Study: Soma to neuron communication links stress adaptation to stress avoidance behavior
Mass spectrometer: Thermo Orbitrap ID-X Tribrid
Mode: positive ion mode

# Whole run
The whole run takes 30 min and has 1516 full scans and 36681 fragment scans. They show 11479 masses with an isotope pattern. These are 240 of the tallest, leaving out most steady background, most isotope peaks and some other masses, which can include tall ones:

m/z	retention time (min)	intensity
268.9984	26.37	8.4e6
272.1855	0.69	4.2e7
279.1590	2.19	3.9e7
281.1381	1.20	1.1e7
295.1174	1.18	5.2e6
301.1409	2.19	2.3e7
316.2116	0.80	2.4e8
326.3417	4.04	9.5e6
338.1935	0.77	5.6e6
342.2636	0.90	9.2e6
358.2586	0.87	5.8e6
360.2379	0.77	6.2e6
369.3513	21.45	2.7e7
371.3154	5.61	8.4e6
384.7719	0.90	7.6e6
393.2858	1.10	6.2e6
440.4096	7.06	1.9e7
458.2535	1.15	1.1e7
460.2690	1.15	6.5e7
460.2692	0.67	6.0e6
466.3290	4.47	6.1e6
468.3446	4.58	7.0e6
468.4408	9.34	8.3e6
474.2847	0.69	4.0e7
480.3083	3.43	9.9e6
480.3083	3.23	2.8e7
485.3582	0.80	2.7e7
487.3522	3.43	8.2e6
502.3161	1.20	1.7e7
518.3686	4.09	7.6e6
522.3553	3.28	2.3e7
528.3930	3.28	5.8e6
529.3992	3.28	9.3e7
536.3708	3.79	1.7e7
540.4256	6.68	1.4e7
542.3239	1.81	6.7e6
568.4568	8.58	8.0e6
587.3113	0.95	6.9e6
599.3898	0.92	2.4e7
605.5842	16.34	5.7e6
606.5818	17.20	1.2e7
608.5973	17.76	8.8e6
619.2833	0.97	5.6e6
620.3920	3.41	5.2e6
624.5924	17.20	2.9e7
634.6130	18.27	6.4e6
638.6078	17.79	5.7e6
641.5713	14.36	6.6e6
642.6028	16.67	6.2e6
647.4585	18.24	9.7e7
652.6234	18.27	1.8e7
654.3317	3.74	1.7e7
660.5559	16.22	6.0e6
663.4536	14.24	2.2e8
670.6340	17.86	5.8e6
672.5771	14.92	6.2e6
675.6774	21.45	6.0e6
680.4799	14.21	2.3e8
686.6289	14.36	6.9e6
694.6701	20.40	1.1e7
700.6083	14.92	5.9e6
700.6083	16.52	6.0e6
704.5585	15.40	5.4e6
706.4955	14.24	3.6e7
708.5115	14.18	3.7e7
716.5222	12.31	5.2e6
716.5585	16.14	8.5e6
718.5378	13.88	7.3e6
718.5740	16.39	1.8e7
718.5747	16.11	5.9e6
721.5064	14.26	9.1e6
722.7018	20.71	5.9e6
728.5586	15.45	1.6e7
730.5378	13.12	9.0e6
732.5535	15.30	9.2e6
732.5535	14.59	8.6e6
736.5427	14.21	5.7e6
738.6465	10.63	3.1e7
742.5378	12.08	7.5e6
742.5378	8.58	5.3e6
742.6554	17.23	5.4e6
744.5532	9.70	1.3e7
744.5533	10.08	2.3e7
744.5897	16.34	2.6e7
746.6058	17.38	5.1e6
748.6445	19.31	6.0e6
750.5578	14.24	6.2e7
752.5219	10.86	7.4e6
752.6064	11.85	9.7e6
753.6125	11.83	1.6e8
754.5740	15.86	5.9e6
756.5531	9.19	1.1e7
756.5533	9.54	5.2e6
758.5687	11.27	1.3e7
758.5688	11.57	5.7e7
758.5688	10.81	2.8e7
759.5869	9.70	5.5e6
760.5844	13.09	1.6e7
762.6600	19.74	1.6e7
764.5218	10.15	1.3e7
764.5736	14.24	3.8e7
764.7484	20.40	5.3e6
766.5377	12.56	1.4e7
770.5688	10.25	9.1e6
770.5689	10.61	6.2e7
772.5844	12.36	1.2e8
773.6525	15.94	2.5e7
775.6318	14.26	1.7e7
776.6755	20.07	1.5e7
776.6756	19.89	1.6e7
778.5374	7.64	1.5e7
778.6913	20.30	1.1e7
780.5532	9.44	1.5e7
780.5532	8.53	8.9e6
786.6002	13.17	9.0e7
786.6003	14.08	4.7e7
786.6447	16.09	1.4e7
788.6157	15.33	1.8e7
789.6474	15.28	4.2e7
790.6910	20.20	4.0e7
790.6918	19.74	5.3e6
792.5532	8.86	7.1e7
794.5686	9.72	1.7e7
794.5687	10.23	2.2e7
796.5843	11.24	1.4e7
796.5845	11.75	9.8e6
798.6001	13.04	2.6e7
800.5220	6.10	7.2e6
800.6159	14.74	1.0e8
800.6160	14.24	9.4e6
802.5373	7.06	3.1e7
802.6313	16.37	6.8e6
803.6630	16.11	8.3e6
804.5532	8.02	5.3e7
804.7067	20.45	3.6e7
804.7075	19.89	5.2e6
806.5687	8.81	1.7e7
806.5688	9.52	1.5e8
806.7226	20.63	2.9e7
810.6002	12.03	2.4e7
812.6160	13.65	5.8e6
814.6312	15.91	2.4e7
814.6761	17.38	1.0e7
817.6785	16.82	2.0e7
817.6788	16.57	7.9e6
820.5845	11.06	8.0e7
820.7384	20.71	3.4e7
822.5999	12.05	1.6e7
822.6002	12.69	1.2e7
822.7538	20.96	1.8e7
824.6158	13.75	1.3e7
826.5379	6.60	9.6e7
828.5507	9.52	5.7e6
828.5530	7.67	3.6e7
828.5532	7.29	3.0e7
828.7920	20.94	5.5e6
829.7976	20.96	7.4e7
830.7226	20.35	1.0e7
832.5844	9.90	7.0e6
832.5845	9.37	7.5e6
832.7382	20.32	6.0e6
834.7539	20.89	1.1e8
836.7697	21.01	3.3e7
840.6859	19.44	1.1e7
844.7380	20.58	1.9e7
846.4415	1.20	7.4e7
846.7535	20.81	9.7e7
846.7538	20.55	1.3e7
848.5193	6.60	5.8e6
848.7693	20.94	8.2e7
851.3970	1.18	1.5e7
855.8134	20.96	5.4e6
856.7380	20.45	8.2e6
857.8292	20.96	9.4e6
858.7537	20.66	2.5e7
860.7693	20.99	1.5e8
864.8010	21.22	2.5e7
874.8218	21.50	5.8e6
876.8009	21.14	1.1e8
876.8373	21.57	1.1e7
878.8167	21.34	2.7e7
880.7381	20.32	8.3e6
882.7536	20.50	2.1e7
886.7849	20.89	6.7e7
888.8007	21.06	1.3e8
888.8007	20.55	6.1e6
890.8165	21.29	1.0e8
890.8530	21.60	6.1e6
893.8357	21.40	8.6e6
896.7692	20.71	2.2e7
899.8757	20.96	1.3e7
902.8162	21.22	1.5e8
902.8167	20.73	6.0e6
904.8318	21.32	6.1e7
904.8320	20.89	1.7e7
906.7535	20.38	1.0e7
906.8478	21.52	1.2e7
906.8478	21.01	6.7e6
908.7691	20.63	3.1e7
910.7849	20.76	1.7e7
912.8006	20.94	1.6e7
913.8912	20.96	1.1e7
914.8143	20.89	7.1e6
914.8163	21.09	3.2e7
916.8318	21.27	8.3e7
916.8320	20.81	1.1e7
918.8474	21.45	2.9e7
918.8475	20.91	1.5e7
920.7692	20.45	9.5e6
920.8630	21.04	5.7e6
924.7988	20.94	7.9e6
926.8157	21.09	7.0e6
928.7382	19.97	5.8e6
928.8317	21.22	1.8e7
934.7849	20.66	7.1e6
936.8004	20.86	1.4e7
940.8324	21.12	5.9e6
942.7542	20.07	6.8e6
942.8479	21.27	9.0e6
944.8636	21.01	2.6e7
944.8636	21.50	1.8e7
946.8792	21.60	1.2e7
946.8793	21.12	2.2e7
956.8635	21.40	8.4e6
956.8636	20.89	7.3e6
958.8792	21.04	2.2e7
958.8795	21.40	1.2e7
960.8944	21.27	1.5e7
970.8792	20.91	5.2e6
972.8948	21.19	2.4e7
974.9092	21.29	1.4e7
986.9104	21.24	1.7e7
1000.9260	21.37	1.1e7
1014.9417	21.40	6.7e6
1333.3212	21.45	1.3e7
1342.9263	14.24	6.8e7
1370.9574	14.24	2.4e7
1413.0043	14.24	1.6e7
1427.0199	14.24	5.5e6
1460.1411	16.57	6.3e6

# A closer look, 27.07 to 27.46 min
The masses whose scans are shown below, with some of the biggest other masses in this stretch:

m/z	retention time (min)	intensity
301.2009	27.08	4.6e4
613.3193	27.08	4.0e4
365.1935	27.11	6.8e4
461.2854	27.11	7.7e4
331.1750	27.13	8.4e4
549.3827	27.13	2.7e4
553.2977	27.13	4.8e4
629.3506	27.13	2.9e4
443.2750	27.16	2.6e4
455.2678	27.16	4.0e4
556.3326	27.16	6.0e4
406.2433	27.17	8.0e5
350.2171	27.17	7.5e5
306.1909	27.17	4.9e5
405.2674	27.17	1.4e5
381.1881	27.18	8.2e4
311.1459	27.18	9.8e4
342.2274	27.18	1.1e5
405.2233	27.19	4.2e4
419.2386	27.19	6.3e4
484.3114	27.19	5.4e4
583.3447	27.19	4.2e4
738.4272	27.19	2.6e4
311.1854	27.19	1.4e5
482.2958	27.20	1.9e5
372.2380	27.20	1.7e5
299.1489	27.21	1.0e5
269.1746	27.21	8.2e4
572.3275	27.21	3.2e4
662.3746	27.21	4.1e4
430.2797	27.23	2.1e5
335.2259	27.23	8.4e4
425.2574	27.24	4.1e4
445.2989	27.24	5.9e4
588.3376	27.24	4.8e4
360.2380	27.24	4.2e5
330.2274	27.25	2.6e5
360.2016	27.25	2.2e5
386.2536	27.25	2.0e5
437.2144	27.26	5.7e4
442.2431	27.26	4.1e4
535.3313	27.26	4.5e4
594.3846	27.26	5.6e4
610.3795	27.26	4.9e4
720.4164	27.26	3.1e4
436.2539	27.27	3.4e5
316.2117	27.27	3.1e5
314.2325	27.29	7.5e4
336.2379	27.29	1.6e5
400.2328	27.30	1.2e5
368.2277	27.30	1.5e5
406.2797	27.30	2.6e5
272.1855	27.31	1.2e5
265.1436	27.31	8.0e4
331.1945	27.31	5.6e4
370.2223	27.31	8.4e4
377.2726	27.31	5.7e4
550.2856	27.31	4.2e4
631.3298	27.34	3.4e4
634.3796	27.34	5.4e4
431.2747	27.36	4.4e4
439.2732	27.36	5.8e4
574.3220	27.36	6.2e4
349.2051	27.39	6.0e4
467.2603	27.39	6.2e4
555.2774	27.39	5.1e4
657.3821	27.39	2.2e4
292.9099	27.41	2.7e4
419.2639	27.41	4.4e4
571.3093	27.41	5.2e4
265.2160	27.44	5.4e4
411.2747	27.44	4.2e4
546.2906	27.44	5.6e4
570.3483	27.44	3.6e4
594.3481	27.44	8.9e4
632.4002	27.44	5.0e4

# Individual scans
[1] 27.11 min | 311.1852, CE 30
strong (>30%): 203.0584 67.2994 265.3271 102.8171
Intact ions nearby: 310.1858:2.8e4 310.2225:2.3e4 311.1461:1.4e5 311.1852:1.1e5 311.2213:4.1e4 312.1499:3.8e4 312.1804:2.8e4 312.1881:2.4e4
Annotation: Best ion formula, uncertain: C17H27O5+. This scan alone may not settle the call. Some main peaks are unassigned, so the spectrum may be mixed. The spectrum may be mixed.

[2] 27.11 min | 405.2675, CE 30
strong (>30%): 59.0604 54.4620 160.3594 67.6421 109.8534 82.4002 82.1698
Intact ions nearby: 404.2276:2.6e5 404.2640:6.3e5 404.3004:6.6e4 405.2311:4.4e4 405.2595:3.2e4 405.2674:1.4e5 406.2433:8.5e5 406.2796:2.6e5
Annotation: Best ion formula, uncertain: C20H38NO7+. The selected precursor is its M+1 isotope peak.

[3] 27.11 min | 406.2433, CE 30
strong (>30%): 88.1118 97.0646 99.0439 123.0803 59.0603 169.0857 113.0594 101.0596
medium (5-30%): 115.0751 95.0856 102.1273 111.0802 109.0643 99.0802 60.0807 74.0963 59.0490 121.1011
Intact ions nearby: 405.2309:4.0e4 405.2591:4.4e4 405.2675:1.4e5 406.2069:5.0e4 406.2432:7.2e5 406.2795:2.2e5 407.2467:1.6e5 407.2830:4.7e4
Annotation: The ion is C19H36NO8+. Estimated probability 0.91.
Peak formulas, by exact mass:
59.0490 C3H7O+
95.0856 C7H11+
97.0646 C6H9O+
99.0439 C5H7O2+
99.0802 C6H11O+
101.0596 C5H9O2+
109.0643 C7H9O+
111.0802 C7H11O+
113.0594 C6H9O2+
115.0751 C6H11O2+
121.1011 C9H13+
123.0803 C8H11O+
169.0857 C9H13O3+

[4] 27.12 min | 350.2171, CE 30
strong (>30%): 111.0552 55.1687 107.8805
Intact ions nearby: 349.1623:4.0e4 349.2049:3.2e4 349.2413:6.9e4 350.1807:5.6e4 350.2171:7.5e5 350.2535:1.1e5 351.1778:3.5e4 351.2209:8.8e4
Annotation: Best ion formula, uncertain: C16H32NO7+. This scan alone may not settle the call. Some main peaks are unassigned, so the spectrum may be mixed.

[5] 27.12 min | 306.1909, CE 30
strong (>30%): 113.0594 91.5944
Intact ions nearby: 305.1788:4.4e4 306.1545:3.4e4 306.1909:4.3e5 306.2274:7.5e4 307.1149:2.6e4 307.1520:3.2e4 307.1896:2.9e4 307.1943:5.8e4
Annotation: Best ion formula, uncertain: C14H28NO6+. This scan alone may not settle the call. Estimated probability 0.88.
Peak formulas, by exact mass:
113.0594 C6H9O2+

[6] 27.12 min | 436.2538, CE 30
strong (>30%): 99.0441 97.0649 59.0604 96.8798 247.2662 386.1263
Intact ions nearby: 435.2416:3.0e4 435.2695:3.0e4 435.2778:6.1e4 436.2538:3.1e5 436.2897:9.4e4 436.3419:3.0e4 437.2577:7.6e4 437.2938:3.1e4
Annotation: Best ion formula, uncertain: C20H38NO9+. This scan alone may not settle the call. Some main peaks are unassigned, so the spectrum may be mixed.

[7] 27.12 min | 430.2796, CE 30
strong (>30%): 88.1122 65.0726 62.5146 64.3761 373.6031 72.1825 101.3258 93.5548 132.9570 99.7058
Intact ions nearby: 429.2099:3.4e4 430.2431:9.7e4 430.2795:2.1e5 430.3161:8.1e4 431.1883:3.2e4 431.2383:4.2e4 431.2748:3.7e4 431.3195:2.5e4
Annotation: Best ion formula, uncertain: C22H40NO7+. This scan alone may not settle the call. Some main peaks are unassigned, so the spectrum may be mixed.

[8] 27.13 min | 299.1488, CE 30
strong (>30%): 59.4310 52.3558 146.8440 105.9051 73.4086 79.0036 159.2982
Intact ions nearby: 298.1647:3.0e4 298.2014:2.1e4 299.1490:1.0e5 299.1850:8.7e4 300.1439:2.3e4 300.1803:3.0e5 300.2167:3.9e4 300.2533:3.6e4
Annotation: Best ion formula, uncertain: C15H23O6+. This ion alone may not settle the call. Some main peaks are unassigned, so the spectrum may be mixed. The spectrum may be mixed.

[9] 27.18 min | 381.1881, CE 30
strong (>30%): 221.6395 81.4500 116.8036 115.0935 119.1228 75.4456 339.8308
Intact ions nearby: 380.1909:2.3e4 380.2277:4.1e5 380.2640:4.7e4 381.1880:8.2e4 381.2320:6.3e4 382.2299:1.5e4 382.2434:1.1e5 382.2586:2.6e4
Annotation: Best ion formula, uncertain: C18H30NaO7+. This ion alone may not settle the call. Some main peaks are unassigned, so the spectrum may be mixed. The spectrum may be mixed.

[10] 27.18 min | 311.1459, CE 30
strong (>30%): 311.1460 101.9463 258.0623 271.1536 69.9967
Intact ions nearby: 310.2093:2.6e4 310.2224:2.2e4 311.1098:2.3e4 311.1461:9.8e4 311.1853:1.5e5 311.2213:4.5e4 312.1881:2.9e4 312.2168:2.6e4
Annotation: Best ion formula, uncertain: C14H24NaO6+. This ion alone may not settle the call. Some main peaks are unassigned, so the spectrum may be mixed. The spectrum may be mixed.

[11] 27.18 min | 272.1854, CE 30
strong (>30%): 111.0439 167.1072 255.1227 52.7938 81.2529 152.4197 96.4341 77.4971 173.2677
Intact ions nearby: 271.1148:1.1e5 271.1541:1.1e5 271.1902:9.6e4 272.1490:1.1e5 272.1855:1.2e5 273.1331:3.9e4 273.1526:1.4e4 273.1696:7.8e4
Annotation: Best ion formula, uncertain: C14H26NO4+. This scan alone may not settle the call. Some main peaks are unassigned, so the spectrum may be mixed. The spectrum may be mixed.

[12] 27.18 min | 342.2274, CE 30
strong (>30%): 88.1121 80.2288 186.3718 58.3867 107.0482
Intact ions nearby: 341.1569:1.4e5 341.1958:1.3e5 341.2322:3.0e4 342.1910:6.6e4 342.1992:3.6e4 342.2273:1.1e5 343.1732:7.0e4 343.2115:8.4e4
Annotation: Best ion formula, uncertain: C18H32NO5+. This scan alone may not settle the call. Estimated probability 0.88. The spectrum may be mixed.
Peak formulas, by exact mass:
88.1121 C5H14N+
107.0482 C7H7O+

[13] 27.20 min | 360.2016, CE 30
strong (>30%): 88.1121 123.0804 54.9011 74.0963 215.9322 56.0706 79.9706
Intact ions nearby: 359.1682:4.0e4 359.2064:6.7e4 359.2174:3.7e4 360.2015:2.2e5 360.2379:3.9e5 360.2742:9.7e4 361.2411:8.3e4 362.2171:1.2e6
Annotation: Best ion formula, uncertain: C17H30NO7+. This scan alone may not settle the call. Estimated probability 0.84. The spectrum may be mixed.
Peak formulas, by exact mass:
74.0963 C4H12N+
88.1121 C5H14N+
123.0804 C8H11O+

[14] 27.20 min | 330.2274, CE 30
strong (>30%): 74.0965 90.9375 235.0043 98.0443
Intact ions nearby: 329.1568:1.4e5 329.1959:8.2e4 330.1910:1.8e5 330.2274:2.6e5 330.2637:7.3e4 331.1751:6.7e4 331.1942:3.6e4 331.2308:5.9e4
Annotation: Best ion formula, uncertain: C17H32NO5+. The spectrum may be mixed.

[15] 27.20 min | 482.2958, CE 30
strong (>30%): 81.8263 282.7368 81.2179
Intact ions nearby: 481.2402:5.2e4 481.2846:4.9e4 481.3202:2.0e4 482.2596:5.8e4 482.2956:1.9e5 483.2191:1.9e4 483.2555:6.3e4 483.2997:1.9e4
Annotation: Best ion formula, uncertain: C22H44NO10+. This ion alone may not settle the call. Some main peaks are unassigned, so the spectrum may be mixed.

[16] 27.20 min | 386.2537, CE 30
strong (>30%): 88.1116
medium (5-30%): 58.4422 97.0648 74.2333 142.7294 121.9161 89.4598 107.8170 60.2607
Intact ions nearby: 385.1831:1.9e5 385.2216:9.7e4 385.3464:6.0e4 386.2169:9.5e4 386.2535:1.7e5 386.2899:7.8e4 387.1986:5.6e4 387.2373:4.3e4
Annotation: Best ion formula, uncertain: C20H36NO6+. Some main peaks are unassigned, so the spectrum may be mixed. The spectrum may be mixed.

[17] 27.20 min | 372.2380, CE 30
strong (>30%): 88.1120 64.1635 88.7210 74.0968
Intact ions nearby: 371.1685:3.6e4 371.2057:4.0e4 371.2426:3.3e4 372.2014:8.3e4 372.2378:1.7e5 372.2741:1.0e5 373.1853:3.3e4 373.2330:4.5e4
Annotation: Best ion formula, uncertain: C19H34NO6+. This scan alone may not settle the call. Estimated probability 0.72. The spectrum may be mixed.
Peak formulas, by exact mass:
74.0968 C4H12N+
88.1120 C5H14N+

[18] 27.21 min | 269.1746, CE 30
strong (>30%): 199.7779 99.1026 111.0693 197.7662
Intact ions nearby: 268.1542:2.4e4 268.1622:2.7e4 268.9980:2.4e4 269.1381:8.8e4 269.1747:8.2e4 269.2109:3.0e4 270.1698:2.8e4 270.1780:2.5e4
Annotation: Best ion formula, uncertain: C15H25O4+. This ion alone may not settle the call. Some main peaks are unassigned, so the spectrum may be mixed. The spectrum may be mixed.

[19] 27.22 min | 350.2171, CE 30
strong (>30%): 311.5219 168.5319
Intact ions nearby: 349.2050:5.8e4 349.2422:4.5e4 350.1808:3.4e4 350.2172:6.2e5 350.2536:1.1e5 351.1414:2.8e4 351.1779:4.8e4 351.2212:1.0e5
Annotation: The ion is C16H32NO7+. This scan alone may not settle the call. Some main peaks are unassigned, so the spectrum may be mixed.

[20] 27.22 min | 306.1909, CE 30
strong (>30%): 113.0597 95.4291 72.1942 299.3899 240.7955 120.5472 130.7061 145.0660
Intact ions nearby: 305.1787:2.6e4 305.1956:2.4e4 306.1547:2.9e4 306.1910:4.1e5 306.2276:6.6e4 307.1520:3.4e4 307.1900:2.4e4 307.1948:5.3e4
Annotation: The ion is C14H28NO6+. This scan alone may not settle the call. Some main peaks are unassigned, so the spectrum may be mixed.

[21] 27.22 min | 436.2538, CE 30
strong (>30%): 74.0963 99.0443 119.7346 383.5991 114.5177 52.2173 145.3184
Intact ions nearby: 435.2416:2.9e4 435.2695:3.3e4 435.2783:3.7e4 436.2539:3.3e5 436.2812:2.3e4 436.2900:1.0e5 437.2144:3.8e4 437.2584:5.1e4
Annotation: Best ion formula, uncertain: C20H38NO9+. This scan alone may not settle the call. Some main peaks are unassigned, so the spectrum may be mixed.

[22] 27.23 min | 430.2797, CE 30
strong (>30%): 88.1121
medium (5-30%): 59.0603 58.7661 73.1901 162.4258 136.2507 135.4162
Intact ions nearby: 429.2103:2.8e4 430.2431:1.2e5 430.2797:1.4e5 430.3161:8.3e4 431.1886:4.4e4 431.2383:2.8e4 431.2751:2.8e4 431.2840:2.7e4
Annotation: Best ion formula, uncertain: C22H40NO7+. This scan alone may not settle the call. Some main peaks are unassigned, so the spectrum may be mixed. The spectrum may be mixed.

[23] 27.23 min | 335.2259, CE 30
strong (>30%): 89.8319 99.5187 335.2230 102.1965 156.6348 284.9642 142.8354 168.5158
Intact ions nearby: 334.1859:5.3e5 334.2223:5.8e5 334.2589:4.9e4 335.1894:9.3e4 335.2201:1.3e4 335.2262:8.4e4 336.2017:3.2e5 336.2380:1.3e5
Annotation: The ion is C16H32NO6+. The selected precursor is its M+1 isotope peak. The spectrum may be mixed.

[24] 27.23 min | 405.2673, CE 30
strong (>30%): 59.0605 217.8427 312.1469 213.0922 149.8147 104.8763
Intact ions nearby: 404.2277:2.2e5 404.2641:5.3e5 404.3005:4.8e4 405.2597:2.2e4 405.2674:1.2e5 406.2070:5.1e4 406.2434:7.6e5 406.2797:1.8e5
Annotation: Best ion formula, uncertain: C20H38NO7+. The selected precursor is its M+1 isotope peak.

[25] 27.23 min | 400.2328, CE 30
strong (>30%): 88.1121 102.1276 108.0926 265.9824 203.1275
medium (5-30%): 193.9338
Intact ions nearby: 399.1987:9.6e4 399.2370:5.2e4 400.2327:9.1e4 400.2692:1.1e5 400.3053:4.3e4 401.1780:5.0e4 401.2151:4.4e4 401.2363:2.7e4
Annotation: Best ion formula, uncertain: C20H34NO7+. Estimated probability 0.58. The spectrum may be mixed.
Peak formulas, by exact mass:
88.1121 C5H14N+
102.1276 C6H16N+
203.1275 C10H19O4+
Chance of each structure for C20H33NO7 [M+H]+:
candoxatrilat, COCCOCC(CC1(C(=O)NC2CCC(C(=O)O)CC2)CCCC1)C(=O)O 0.29
not listed 0.71

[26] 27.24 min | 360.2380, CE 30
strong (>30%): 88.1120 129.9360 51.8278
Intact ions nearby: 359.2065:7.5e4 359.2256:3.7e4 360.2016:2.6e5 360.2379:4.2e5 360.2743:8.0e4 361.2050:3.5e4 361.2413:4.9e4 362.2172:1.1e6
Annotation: Best ion formula, uncertain: C18H34NO6+. This scan alone may not settle the call. Estimated probability 0.88.
Peak formulas, by exact mass:
88.1120 C5H14N+

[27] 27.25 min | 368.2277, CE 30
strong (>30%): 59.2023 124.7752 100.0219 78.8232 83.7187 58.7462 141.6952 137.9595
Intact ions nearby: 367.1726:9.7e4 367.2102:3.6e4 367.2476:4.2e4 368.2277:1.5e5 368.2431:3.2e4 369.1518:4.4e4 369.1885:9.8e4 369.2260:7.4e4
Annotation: Best ion formula, uncertain: C16H34NO8+. This ion alone may not settle the call. Some main peaks are unassigned, so the spectrum may be mixed.

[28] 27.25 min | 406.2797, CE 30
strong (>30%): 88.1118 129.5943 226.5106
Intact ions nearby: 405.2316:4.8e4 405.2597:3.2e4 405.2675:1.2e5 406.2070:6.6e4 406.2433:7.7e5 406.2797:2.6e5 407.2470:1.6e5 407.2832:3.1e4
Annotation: Best ion formula, uncertain: C20H40NO7+. This scan alone may not settle the call. Some main peaks are unassigned, so the spectrum may be mixed. The spectrum may be mixed.

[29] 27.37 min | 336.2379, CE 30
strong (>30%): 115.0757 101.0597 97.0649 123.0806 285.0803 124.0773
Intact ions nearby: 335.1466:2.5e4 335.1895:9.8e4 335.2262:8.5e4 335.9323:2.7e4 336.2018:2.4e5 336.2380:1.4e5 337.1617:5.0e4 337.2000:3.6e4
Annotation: The ion is C16H34NO6+. Estimated probability 0.98.
Peak formulas, by exact mass:
97.0649 C6H9O+
101.0597 C5H9O2+
115.0757 C6H11O2+
123.0806 C8H11O+

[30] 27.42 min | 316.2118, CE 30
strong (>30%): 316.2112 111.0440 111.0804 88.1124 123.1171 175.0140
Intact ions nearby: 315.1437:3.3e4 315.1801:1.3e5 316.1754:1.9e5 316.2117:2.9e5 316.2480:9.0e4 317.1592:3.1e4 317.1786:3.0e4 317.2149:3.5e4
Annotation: The ion is C16H30NO5+. Estimated probability 0.95.
Peak formulas, by exact mass:
88.1124 C5H14N+
111.0440 C6H7O2+
111.0804 C7H11O+
123.1171 C9H15+
316.2112 C16H30NO5+ (precursor)

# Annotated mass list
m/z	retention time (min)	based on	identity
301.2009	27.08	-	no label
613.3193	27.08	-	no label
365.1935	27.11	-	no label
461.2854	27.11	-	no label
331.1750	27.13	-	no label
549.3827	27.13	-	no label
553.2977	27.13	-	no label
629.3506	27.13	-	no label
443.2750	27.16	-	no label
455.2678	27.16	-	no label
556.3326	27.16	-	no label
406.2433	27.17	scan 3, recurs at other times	C19H36NO8+ (perhaps background, or a peak's tail)
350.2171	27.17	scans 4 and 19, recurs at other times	tentatively C16H32NO7+ (the spectrum may be mixed) (perhaps background, or a peak's tail)
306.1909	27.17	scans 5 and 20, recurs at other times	tentatively C14H28NO6+ (perhaps background, or a peak's tail)
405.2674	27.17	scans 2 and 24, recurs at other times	perhaps an isotope peak of C20H38NO7+ (perhaps background, or a peak's tail)
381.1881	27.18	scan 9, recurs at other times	tentatively C18H30NaO7+ (the spectrum may be mixed) (perhaps background, or a peak's tail)
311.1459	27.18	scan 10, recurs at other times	tentatively C14H24NaO6+ (the spectrum may be mixed) (perhaps background, or a peak's tail)
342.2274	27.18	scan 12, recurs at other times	tentatively C18H32NO5+ (the spectrum may be mixed) (perhaps background, or a peak's tail)
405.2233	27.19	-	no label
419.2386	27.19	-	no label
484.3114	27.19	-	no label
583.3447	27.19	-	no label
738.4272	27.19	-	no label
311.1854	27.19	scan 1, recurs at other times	tentatively C17H27O5+ (the spectrum may be mixed) (perhaps background, or a peak's tail)
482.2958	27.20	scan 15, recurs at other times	tentatively C22H44NO10+ (the spectrum may be mixed) (perhaps background, or a peak's tail)
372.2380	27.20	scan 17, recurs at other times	tentatively C19H34NO6+ (the spectrum may be mixed) (perhaps background, or a peak's tail)
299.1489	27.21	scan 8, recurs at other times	tentatively C15H23O6+ (the spectrum may be mixed) (perhaps background, or a peak's tail)
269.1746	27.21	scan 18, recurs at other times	tentatively C15H25O4+ (the spectrum may be mixed) (perhaps background, or a peak's tail)
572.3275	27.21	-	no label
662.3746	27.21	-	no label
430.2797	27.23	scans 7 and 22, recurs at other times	tentatively C22H40NO7+ (the spectrum may be mixed) (perhaps background, or a peak's tail)
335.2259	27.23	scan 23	perhaps an isotope peak of C16H32NO6+
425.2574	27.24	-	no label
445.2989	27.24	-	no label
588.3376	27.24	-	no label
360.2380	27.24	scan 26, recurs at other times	tentatively C18H34NO6+ (perhaps background, or a peak's tail)
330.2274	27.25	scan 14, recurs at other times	tentatively C17H32NO5+ (the spectrum may be mixed) (perhaps background, or a peak's tail)
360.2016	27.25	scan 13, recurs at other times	tentatively C17H30NO7+ (the spectrum may be mixed) (perhaps background, or a peak's tail)
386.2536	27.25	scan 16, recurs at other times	tentatively C20H36NO6+ (the spectrum may be mixed) (perhaps background, or a peak's tail)
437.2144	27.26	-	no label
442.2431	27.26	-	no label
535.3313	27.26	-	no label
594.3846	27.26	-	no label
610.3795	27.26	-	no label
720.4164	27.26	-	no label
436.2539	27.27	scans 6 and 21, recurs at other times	tentatively C20H38NO9+ (the spectrum may be mixed) (perhaps background, or a peak's tail)
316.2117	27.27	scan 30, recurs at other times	C16H30NO5+ (perhaps background, or a peak's tail)
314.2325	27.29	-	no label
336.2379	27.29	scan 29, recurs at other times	C16H34NO6+ (perhaps background, or a peak's tail)
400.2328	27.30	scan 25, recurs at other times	tentatively C20H34NO7+ (the spectrum may be mixed) (perhaps background, or a peak's tail)
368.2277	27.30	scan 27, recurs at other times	tentatively C16H34NO8+ (the spectrum may be mixed) (perhaps background, or a peak's tail)
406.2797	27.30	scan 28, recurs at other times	tentatively C20H40NO7+ (the spectrum may be mixed) (perhaps background, or a peak's tail)
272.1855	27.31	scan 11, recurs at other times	tentatively C14H26NO4+ (the spectrum may be mixed) (perhaps background, or a peak's tail)
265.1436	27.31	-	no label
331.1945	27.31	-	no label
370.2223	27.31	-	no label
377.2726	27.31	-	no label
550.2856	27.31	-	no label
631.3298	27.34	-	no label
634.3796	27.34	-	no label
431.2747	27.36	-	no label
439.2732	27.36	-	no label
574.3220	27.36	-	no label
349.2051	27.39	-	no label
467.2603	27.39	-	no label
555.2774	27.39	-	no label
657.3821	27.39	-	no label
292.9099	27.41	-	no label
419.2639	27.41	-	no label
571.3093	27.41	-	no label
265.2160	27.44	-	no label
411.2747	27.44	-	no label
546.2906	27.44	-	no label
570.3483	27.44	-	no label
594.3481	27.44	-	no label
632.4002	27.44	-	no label